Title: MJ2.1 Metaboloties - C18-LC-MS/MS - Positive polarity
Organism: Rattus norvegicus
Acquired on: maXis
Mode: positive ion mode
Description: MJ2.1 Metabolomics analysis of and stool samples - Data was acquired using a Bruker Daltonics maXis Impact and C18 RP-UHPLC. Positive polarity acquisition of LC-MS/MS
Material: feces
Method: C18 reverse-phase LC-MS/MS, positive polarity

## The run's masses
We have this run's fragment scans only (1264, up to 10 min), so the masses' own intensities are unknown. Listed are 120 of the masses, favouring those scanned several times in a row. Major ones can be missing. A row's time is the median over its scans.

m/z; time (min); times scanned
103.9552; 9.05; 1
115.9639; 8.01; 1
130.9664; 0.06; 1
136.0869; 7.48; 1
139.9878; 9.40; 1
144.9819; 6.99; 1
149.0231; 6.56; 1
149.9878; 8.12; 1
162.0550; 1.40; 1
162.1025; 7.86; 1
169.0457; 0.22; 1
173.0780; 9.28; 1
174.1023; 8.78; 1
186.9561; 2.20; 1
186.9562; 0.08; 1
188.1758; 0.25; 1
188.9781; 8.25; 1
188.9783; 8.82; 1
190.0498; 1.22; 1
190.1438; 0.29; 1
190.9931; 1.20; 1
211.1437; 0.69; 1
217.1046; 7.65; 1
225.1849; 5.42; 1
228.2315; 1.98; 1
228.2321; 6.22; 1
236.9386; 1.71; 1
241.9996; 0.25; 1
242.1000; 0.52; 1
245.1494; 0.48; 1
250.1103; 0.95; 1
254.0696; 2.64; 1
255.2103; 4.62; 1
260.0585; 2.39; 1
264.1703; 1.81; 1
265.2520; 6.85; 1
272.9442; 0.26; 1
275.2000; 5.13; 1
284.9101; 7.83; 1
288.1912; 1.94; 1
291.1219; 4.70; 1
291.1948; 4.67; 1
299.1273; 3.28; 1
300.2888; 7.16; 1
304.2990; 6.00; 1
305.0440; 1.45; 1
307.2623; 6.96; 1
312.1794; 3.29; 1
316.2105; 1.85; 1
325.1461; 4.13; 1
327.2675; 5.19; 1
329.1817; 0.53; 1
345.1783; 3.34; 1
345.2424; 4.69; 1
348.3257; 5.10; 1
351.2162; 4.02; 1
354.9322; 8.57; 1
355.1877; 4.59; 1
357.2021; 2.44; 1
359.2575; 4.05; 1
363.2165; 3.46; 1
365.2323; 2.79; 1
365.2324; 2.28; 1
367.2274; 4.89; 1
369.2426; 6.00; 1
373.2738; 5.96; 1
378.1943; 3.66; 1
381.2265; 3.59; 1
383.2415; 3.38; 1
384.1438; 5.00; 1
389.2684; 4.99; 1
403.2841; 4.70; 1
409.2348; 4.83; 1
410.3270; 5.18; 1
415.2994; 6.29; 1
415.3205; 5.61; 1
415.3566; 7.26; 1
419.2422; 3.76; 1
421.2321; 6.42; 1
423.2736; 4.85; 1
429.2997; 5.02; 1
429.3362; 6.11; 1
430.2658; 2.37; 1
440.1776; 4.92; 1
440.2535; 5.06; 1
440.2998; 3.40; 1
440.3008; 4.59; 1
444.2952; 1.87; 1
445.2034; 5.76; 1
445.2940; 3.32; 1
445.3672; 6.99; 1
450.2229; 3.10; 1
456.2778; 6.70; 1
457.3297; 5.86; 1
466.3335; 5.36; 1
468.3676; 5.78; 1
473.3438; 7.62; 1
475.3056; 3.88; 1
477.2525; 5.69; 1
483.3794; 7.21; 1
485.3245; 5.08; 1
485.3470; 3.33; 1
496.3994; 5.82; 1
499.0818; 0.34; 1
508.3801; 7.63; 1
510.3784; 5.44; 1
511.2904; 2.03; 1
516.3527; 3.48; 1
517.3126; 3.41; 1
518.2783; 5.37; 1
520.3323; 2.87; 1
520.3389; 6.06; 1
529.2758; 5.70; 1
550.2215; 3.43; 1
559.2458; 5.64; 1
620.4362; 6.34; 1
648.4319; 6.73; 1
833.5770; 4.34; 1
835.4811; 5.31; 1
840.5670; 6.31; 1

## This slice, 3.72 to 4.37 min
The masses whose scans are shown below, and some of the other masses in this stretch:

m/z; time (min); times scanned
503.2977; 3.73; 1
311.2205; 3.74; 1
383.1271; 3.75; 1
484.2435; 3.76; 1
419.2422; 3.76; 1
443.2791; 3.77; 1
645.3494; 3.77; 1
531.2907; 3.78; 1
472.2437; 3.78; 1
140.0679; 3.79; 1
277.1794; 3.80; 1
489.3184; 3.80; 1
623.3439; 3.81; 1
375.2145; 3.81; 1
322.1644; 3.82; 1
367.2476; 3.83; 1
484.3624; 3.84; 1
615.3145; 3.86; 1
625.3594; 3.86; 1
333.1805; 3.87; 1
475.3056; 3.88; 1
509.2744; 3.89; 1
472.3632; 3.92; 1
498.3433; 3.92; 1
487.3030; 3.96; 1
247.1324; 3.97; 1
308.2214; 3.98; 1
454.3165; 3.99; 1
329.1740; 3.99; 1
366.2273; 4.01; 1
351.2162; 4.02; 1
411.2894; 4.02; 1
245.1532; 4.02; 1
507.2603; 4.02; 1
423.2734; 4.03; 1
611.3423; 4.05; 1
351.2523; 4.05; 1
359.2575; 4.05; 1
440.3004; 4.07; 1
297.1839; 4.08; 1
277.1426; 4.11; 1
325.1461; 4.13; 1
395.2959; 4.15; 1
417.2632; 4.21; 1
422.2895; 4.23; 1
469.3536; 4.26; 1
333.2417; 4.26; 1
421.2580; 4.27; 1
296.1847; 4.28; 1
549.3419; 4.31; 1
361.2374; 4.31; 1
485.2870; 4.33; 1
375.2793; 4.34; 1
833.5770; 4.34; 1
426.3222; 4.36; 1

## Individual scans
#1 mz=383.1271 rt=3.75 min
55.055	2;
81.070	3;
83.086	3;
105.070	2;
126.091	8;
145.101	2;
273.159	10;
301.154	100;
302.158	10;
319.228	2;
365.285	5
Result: Candidate ion formulas, none certain: C17H23N2O6S+, score 0.45. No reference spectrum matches.

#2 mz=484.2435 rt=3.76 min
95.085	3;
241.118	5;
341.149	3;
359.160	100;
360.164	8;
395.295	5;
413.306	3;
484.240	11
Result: Best ion formula, uncertain: C26H34N3O6+.
Peak formulas, by exact mass:
m/z 241.118 C11H17N2O4+
m/z 359.160 C19H23N2O5+ loss of C7H11NO
m/z 484.240 C26H34N3O6+ precursor

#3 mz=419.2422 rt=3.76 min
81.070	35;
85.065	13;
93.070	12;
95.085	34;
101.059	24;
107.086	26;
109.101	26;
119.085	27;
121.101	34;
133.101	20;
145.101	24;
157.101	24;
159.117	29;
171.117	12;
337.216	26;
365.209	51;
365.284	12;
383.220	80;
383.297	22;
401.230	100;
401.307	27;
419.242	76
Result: Ion formula C24H35O6+; adduct and structure open.
Peak formulas, by exact mass:
m/z 81.070 C6H9+
m/z 85.065 C5H9O+
m/z 93.070 C7H9+
m/z 95.085 C7H11+
m/z 101.059 C5H9O2+
m/z 107.086 C8H11+
m/z 109.101 C8H13+
m/z 119.085 C9H11+
m/z 121.101 C9H13+
m/z 133.101 C10H13+
m/z 145.101 C11H13+
m/z 157.101 C12H13+
m/z 159.117 C12H15+
m/z 171.117 C13H15+
m/z 337.216 C23H29O2+
m/z 383.220 C24H31O4+ loss of 2 H2O
m/z 419.242 C24H35O6+ precursor

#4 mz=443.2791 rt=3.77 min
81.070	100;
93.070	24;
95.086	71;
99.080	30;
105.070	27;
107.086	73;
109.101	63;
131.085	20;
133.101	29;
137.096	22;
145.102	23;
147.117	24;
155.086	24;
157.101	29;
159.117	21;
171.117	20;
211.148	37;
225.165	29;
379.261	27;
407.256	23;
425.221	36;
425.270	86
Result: Ion formula C27H39O5+; adduct and structure open.
Peak formulas, by exact mass:
m/z 81.070 C6H9+
m/z 93.070 C7H9+
m/z 95.086 C7H11+
m/z 99.080 C6H11O+
m/z 105.070 C8H9+
m/z 107.086 C8H11+
m/z 109.101 C8H13+
m/z 131.085 C10H11+
m/z 133.101 C10H13+
m/z 137.096 C9H13O+
m/z 145.102 C11H13+
m/z 147.117 C11H15+
m/z 155.086 C12H11+
m/z 157.101 C12H13+
m/z 159.117 C12H15+
m/z 171.117 C13H15+
m/z 211.148 C16H19+
m/z 379.261 C26H35O2+ loss of CH2O2 + H2O
m/z 407.256 C27H35O3+ loss of 2 H2O
m/z 425.270 C27H37O4+ loss of H2O

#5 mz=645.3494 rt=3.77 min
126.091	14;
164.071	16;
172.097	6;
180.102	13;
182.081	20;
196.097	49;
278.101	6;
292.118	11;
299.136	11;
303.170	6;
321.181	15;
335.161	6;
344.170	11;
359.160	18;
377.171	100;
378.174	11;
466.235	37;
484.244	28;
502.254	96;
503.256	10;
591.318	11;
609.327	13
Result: C33H49N4O9+; most likely C33H48N4O9 as [M+H]+. No structure assigned. This scan alone may not settle the call.
Peak formulas, by exact mass:
m/z 126.091 C7H12NO+
m/z 164.071 C9H10NO2+
m/z 172.097 C8H14NO3+
m/z 180.102 C10H14NO2+
m/z 182.081 C9H12NO3+
m/z 196.097 C10H14NO3+
m/z 292.118 C15H18NO5+
m/z 303.170 C17H23N2O3+
m/z 321.181 C17H25N2O4+
m/z 335.161 C17H23N2O5+
m/z 344.170 C16H26NO7+
m/z 359.160 C19H23N2O5+
m/z 377.171 C19H25N2O6+
m/z 466.235 C26H32N3O5+ loss of C7H17NO4
m/z 484.244 C26H34N3O6+ loss of C7H15NO3
m/z 502.254 C26H36N3O7+ loss of C7H13NO2
m/z 591.318 C33H43N4O6+ loss of 3 H2O
m/z 609.327 C33H45N4O7+ loss of 2 H2O

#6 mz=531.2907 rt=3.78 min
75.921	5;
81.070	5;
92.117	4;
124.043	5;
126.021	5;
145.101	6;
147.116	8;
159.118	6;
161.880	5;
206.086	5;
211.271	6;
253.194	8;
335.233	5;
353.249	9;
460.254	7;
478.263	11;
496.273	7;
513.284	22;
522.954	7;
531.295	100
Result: Fragments with one fitting formula: 159.118 C12H15+, 147.116 C11H15+, 145.101 C11H13+, 81.070 C6H9+. No confident formula. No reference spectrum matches.

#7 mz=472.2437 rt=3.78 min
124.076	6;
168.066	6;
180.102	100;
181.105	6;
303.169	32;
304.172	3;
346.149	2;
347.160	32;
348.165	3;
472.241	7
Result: Best ion formula, uncertain: C25H34N3O6+. Another ion of the same compound would help confirm this.
Peak formulas, by exact mass:
m/z 124.076 C7H10NO+
m/z 168.066 C8H10NO3+
m/z 180.102 C10H14NO2+
m/z 303.169 C17H23N2O3+ loss of C8H11NO3
m/z 347.160 C18H23N2O5+ loss of C7H11NO
m/z 472.241 C25H34N3O6+ precursor

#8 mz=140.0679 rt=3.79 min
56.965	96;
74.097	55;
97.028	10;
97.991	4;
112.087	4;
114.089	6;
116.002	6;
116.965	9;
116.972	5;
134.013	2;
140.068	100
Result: No confident formula. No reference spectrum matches.

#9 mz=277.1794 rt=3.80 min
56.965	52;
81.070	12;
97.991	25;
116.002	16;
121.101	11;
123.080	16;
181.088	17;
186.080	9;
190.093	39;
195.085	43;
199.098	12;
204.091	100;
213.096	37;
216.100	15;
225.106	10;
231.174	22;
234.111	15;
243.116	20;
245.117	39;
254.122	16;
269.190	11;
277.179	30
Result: Ion formula C17H25O3+; adduct and structure open. This scan alone may not settle the call. Much of the strong signal is not assigned to this ion.

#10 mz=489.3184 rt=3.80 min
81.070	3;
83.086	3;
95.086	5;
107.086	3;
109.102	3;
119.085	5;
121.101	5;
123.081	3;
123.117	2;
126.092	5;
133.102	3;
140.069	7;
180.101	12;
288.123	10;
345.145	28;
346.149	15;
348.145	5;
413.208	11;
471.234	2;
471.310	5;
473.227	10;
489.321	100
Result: Best ion formula, uncertain: C27H46NaO6+. This scan alone may not settle the call.

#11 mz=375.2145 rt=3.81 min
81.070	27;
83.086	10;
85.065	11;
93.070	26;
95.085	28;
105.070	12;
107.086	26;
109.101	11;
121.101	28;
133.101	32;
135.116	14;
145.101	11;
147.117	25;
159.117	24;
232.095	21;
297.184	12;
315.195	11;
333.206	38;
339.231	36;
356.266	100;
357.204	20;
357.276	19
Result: Best ion formula, uncertain: C20H32NaO5+. This scan alone may not settle the call.
Candidates for C20H32O5 [M+Na]+, with the chance of each:
PGI2, CCCCCC(O)C=CC1C(O)CC2OC(=CCCCC(=O)O)CC21, p=8%
PGD2 (LMFA03010004), CCCCCC(O)C=CC1C(=O)CC(O)C1CC=CCCCC(=O)O, p=4%
none of these, p=88%
Peak formulas, by exact mass:
m/z 81.070 C6H9+
m/z 83.086 C6H11+
m/z 85.065 C5H9O+
m/z 93.070 C7H9+
m/z 95.085 C7H11+
m/z 105.070 C8H9+
m/z 107.086 C8H11+
m/z 109.101 C8H13+
m/z 121.101 C9H13+
m/z 133.101 C10H13+
m/z 135.116 C10H15+
m/z 145.101 C11H13+
m/z 147.117 C11H15+
m/z 159.117 C12H15+
m/z 315.195 C20H27O3+
m/z 333.206 C20H29O4+
m/z 357.204 C20H30NaO4+ loss of H2O

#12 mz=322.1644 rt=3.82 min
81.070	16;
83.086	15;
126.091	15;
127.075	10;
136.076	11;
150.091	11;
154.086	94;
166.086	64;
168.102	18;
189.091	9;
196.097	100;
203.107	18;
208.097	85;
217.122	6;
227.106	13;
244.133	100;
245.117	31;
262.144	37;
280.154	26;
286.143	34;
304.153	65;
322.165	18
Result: C17H24NO5+; most likely C17H23NO5 as [M+H]+. No structure assigned.
Peak formulas, by exact mass:
m/z 81.070 C6H9+
m/z 83.086 C6H11+
m/z 126.091 C7H12NO+ loss of C10H12O4
m/z 127.075 C7H11O2+ loss of C10H13NO3
m/z 136.076 C8H10NO+ loss of C9H14O4
m/z 150.091 C9H12NO+ loss of C8H12O4
m/z 154.086 C8H12NO2+ loss of C9H12O3
m/z 166.086 C9H12NO2+ loss of C8H12O3
m/z 168.102 C9H14NO2+ loss of C8H10O3
m/z 189.091 C12H13O2+ loss of C5H11NO3
m/z 196.097 C10H14NO3+ loss of C7H10O2
m/z 203.107 C13H15O2+ loss of C4H9NO3
m/z 208.097 C11H14NO3+ loss of C6H10O2
m/z 217.122 C14H17O2+ loss of C3H7NO3
m/z 227.106 C15H15O2+
m/z 244.133 C15H18NO2+ loss of C2H6O3
m/z 245.117 C15H17O3+ loss of C2H7NO2
m/z 262.144 C15H20NO3+ loss of C2H4O2
m/z 280.154 C15H22NO4+ loss of C2H2O
m/z 286.143 C17H20NO3+ loss of 2 H2O
m/z 304.153 C17H22NO4+ loss of H2O
m/z 322.165 C17H24NO5+ precursor

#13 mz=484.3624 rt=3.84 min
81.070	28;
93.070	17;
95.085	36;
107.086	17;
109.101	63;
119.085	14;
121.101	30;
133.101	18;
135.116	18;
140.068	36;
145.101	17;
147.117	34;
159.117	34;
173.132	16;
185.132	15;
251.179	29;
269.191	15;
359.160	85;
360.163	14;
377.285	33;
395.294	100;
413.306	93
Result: C27H50NO6+; most likely C27H46O6 as [M+NH4]+. No structure assigned. Likely class: Steroids and steroid derivatives.
Peak formulas, by exact mass:
m/z 81.070 C6H9+
m/z 93.070 C7H9+
m/z 95.085 C7H11+
m/z 107.086 C8H11+
m/z 109.101 C8H13+
m/z 119.085 C9H11+
m/z 121.101 C9H13+
m/z 133.101 C10H13+
m/z 135.116 C10H15+
m/z 145.101 C11H13+
m/z 147.117 C11H15+
m/z 159.117 C12H15+
m/z 173.132 C13H17+
m/z 185.132 C14H17+
m/z 251.179 C19H23+
m/z 395.294 C27H39O2+
m/z 413.306 C27H41O3+

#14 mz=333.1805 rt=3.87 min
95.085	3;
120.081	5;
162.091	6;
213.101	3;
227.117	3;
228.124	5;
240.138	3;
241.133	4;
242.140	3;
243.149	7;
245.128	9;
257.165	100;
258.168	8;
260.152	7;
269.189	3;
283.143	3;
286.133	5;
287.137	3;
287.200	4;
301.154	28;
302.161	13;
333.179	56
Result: C18H25N2O4+; most likely C18H24N2O4 as [M+H]+. No structure assigned.
Peak formulas, by exact mass:
m/z 120.081 C8H10N+
m/z 162.091 C10H12NO+ loss of C8H13NO3
m/z 228.124 C11H18NO4+ loss of C7H7N
m/z 243.149 C15H19N2O+ loss of C3H6O3
m/z 245.128 C14H17N2O2+ loss of C4H8O2
m/z 257.165 C16H21N2O+ loss of C2H4O3
m/z 301.154 C17H21N2O3+ loss of CH4O
m/z 302.161 C17H22N2O3+•
m/z 333.179 C18H25N2O4+ precursor

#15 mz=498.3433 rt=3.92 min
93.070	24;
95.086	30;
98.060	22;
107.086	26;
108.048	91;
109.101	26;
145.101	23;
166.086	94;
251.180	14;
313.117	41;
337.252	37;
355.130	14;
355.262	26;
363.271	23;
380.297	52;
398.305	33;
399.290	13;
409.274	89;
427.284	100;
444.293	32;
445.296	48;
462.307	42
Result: Ion formula C27H48NO7+; adduct and structure open. Likely class: Steroids and steroid derivatives.
Peak formulas, by exact mass:
m/z 93.070 C7H9+
m/z 95.086 C7H11+
m/z 107.086 C8H11+
m/z 109.101 C8H13+
m/z 145.101 C11H13+
m/z 166.086 C9H12NO2+
m/z 251.180 C19H23+
m/z 337.252 C24H33O+
m/z 355.262 C24H35O2+
m/z 398.305 C26H40NO2+
m/z 399.290 C26H39O3+
m/z 409.274 C27H37O3+
m/z 427.284 C27H39O4+
m/z 445.296 C27H41O5+ loss of 2 H2O + NH3

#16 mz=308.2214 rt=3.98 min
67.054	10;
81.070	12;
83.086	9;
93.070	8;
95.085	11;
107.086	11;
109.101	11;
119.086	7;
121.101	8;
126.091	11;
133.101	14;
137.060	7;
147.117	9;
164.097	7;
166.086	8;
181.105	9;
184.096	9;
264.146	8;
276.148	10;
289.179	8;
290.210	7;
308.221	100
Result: Ion formula C18H30NO3+; adduct and structure open.
Peak formulas, by exact mass:
m/z 67.054 C5H7+
m/z 81.070 C6H9+
m/z 83.086 C6H11+
m/z 93.070 C7H9+
m/z 95.085 C7H11+
m/z 107.086 C8H11+
m/z 109.101 C8H13+ loss of C10H17NO3
m/z 119.086 C9H11+ loss of C9H19NO3
m/z 121.101 C9H13+ loss of C9H17NO3
m/z 126.091 C7H12NO+ loss of C11H18O2
m/z 133.101 C10H13+ loss of C8H17NO3
m/z 137.060 C8H9O2+ loss of C10H21NO
m/z 147.117 C11H15+ loss of C7H15NO3
m/z 166.086 C9H12NO2+ loss of C9H18O
m/z 184.096 C9H14NO3+ loss of C9H16
m/z 290.210 C18H28NO2+ loss of H2O
m/z 308.221 C18H30NO3+ precursor

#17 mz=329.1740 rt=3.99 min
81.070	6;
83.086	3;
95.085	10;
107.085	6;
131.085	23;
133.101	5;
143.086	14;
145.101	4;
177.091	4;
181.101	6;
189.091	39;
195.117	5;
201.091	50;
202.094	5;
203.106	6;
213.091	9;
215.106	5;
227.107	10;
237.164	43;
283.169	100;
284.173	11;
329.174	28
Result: Ion formula C20H25O4+; adduct and structure open.
Peak formulas, by exact mass:
m/z 81.070 C6H9+
m/z 95.085 C7H11+
m/z 107.085 C8H11+
m/z 131.085 C10H11+ loss of C10H14O4
m/z 133.101 C10H13+ loss of C10H12O4
m/z 143.086 C11H11+ loss of C9H14O4
m/z 145.101 C11H13+ loss of C9H12O4
m/z 177.091 C11H13O2+ loss of C9H12O2
m/z 181.101 C14H13+ loss of C6H12O4
m/z 189.091 C12H13O2+ loss of C8H12O2
m/z 195.117 C15H15+ loss of C5H10O4
m/z 201.091 C13H13O2+ loss of C7H12O2
m/z 203.106 C13H15O2+ loss of C7H10O2
m/z 213.091 C14H13O2+ loss of C6H12O2
m/z 215.106 C14H15O2+ loss of C6H10O2
m/z 227.107 C15H15O2+ loss of C5H10O2
m/z 237.164 C18H21+ loss of C2H4O4
m/z 283.169 C19H23O2+ loss of CH2O2
m/z 329.174 C20H25O4+ precursor

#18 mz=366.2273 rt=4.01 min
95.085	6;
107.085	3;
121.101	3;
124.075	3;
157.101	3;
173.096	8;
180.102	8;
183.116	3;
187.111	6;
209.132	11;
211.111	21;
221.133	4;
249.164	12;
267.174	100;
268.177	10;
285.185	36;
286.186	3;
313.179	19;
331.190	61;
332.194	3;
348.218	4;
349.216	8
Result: C20H32NO5+; most likely C20H28O5 as [M+NH4]+. No structure assigned.
Peak formulas, by exact mass:
m/z 95.085 C7H11+
m/z 173.096 C12H13O+ loss of C8H19NO4
m/z 180.102 C10H14NO2+ loss of C10H18O3
m/z 187.111 C13H15O+ loss of C7H17NO4
m/z 249.164 C19H21+
m/z 267.174 C19H23O+
m/z 285.185 C19H25O2+
m/z 313.179 C20H25O3+ loss of 2 H2O + NH3
m/z 331.190 C20H27O4+ loss of H2O + NH3

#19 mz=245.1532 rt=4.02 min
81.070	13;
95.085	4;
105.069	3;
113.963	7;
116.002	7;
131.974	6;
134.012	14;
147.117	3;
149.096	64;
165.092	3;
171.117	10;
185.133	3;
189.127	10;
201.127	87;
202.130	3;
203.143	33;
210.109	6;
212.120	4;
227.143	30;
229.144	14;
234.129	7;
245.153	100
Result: Ion formula C16H21O2+; adduct and structure open.
Peak formulas, by exact mass:
m/z 81.070 C6H9+ loss of C10H12O2
m/z 95.085 C7H11+ loss of C9H10O2
m/z 149.096 C10H13O+ loss of C6H8O
m/z 171.117 C13H15+ loss of C3H6O2
m/z 189.127 C13H17O+ loss of C3H4O
m/z 201.127 C14H17O+ loss of C2H4O
m/z 203.143 C14H19O+ loss of C2H2O
m/z 227.143 C16H19O+ loss of H2O
m/z 245.153 C16H21O2+ precursor

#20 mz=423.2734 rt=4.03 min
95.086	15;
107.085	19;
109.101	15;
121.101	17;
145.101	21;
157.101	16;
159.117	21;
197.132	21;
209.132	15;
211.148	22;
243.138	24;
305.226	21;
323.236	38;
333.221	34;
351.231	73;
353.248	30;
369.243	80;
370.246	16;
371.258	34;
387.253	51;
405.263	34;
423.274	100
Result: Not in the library, but it fragments like 3-alpha-7-beta-12-keto (CC(CCC(=O)O)C1CCC2C3C(O)CC4CC(O)CCC4(C)C3CC(=O)C12C) offset by +15.9949 = +O. Likely C24H38O6, observed as [M+H]+. The link is tentative.
Peak formulas, by exact mass:
m/z 95.086 C7H11+
m/z 107.085 C8H11+
m/z 109.101 C8H13+
m/z 121.101 C9H13+
m/z 145.101 C11H13+
m/z 157.101 C12H13+
m/z 159.117 C12H15+
m/z 197.132 C15H17+
m/z 209.132 C16H17+
m/z 211.148 C16H19+
m/z 323.236 C23H31O+
m/z 333.221 C24H29O+
m/z 351.231 C24H31O2+
m/z 369.243 C24H33O3+ loss of 3 H2O
m/z 387.253 C24H35O4+ loss of 2 H2O
m/z 405.263 C24H37O5+ loss of H2O
m/z 423.274 C24H39O6+ precursor

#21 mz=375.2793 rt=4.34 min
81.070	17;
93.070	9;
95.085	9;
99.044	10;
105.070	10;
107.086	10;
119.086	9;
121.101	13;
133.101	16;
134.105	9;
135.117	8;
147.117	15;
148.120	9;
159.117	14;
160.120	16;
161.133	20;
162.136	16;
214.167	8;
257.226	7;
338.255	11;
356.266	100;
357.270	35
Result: Fragments with one fitting formula: 161.133 C12H17+, 159.117 C12H15+, 147.117 C11H15+, 135.117 C10H15+, 133.101 C10H13+, 121.101 C9H13+, 119.086 C9H11+, 107.086 C8H11+, 105.070 C8H9+, 95.085 C7H11+, 93.070 C7H9+, 81.070 C6H9+. No confident formula. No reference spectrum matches.

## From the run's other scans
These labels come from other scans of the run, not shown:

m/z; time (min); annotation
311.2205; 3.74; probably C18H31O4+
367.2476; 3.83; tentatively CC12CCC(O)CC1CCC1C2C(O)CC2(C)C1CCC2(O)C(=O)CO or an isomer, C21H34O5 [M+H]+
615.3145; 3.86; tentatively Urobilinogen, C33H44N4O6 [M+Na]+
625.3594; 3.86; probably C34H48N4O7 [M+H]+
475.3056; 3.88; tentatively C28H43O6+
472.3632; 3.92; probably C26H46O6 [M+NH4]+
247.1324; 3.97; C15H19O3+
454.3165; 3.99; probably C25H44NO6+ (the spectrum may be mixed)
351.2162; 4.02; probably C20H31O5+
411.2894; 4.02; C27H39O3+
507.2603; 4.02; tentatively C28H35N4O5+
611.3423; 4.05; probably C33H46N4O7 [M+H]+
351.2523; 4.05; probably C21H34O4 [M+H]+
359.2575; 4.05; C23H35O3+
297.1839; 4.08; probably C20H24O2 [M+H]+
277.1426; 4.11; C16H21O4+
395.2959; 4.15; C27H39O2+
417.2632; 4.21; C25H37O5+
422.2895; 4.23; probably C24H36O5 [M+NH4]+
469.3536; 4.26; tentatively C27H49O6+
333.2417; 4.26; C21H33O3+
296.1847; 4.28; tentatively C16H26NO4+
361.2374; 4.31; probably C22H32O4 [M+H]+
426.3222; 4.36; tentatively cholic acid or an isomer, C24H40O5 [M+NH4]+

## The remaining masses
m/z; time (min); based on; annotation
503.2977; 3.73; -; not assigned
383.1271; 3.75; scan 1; not assigned
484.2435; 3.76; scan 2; tentatively C26H34N3O6+
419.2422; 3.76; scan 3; C24H35O6+
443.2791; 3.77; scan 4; C27H39O5+
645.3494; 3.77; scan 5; probably C33H48N4O9 [M+H]+
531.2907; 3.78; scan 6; not assigned
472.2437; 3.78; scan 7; tentatively C25H34N3O6+
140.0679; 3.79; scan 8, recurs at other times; not assigned (perhaps background, or a peak's tail)
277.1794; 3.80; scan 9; probably C17H25O3+ (the spectrum may be mixed)
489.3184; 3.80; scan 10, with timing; probably [M+Na]+ of the molecule that gives 484.3624 (C27H46O6)
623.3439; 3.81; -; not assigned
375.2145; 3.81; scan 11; tentatively C20H32NaO5+
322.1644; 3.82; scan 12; probably C17H23NO5 [M+H]+
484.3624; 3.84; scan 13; probably C27H46O6 [M+NH4]+
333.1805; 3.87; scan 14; probably C18H24N2O4 [M+H]+
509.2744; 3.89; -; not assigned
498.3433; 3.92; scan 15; C27H48NO7+
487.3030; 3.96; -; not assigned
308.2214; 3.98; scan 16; C18H30NO3+
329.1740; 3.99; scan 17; C20H25O4+
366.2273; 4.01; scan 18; probably C20H28O5 [M+NH4]+
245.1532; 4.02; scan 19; C16H21O2+
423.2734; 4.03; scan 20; probably C24H38O6 [M+H]+
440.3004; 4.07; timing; probably [M+NH4]+ of the molecule that gives 423.2734 (C24H38O6)
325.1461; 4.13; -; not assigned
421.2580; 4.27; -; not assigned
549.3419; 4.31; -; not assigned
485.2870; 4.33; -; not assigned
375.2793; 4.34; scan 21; not assigned
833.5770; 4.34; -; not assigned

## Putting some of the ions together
- At 3.84 min, 2 masses probably come from one molecule, C27H46O6: 484.3624 [M+NH4]+ and 489.3184 [M+Na]+.
- At 4.03 min, 2 masses probably come from one molecule, C24H38O6: 423.2734 [M+H]+ and 440.3004 [M+NH4]+.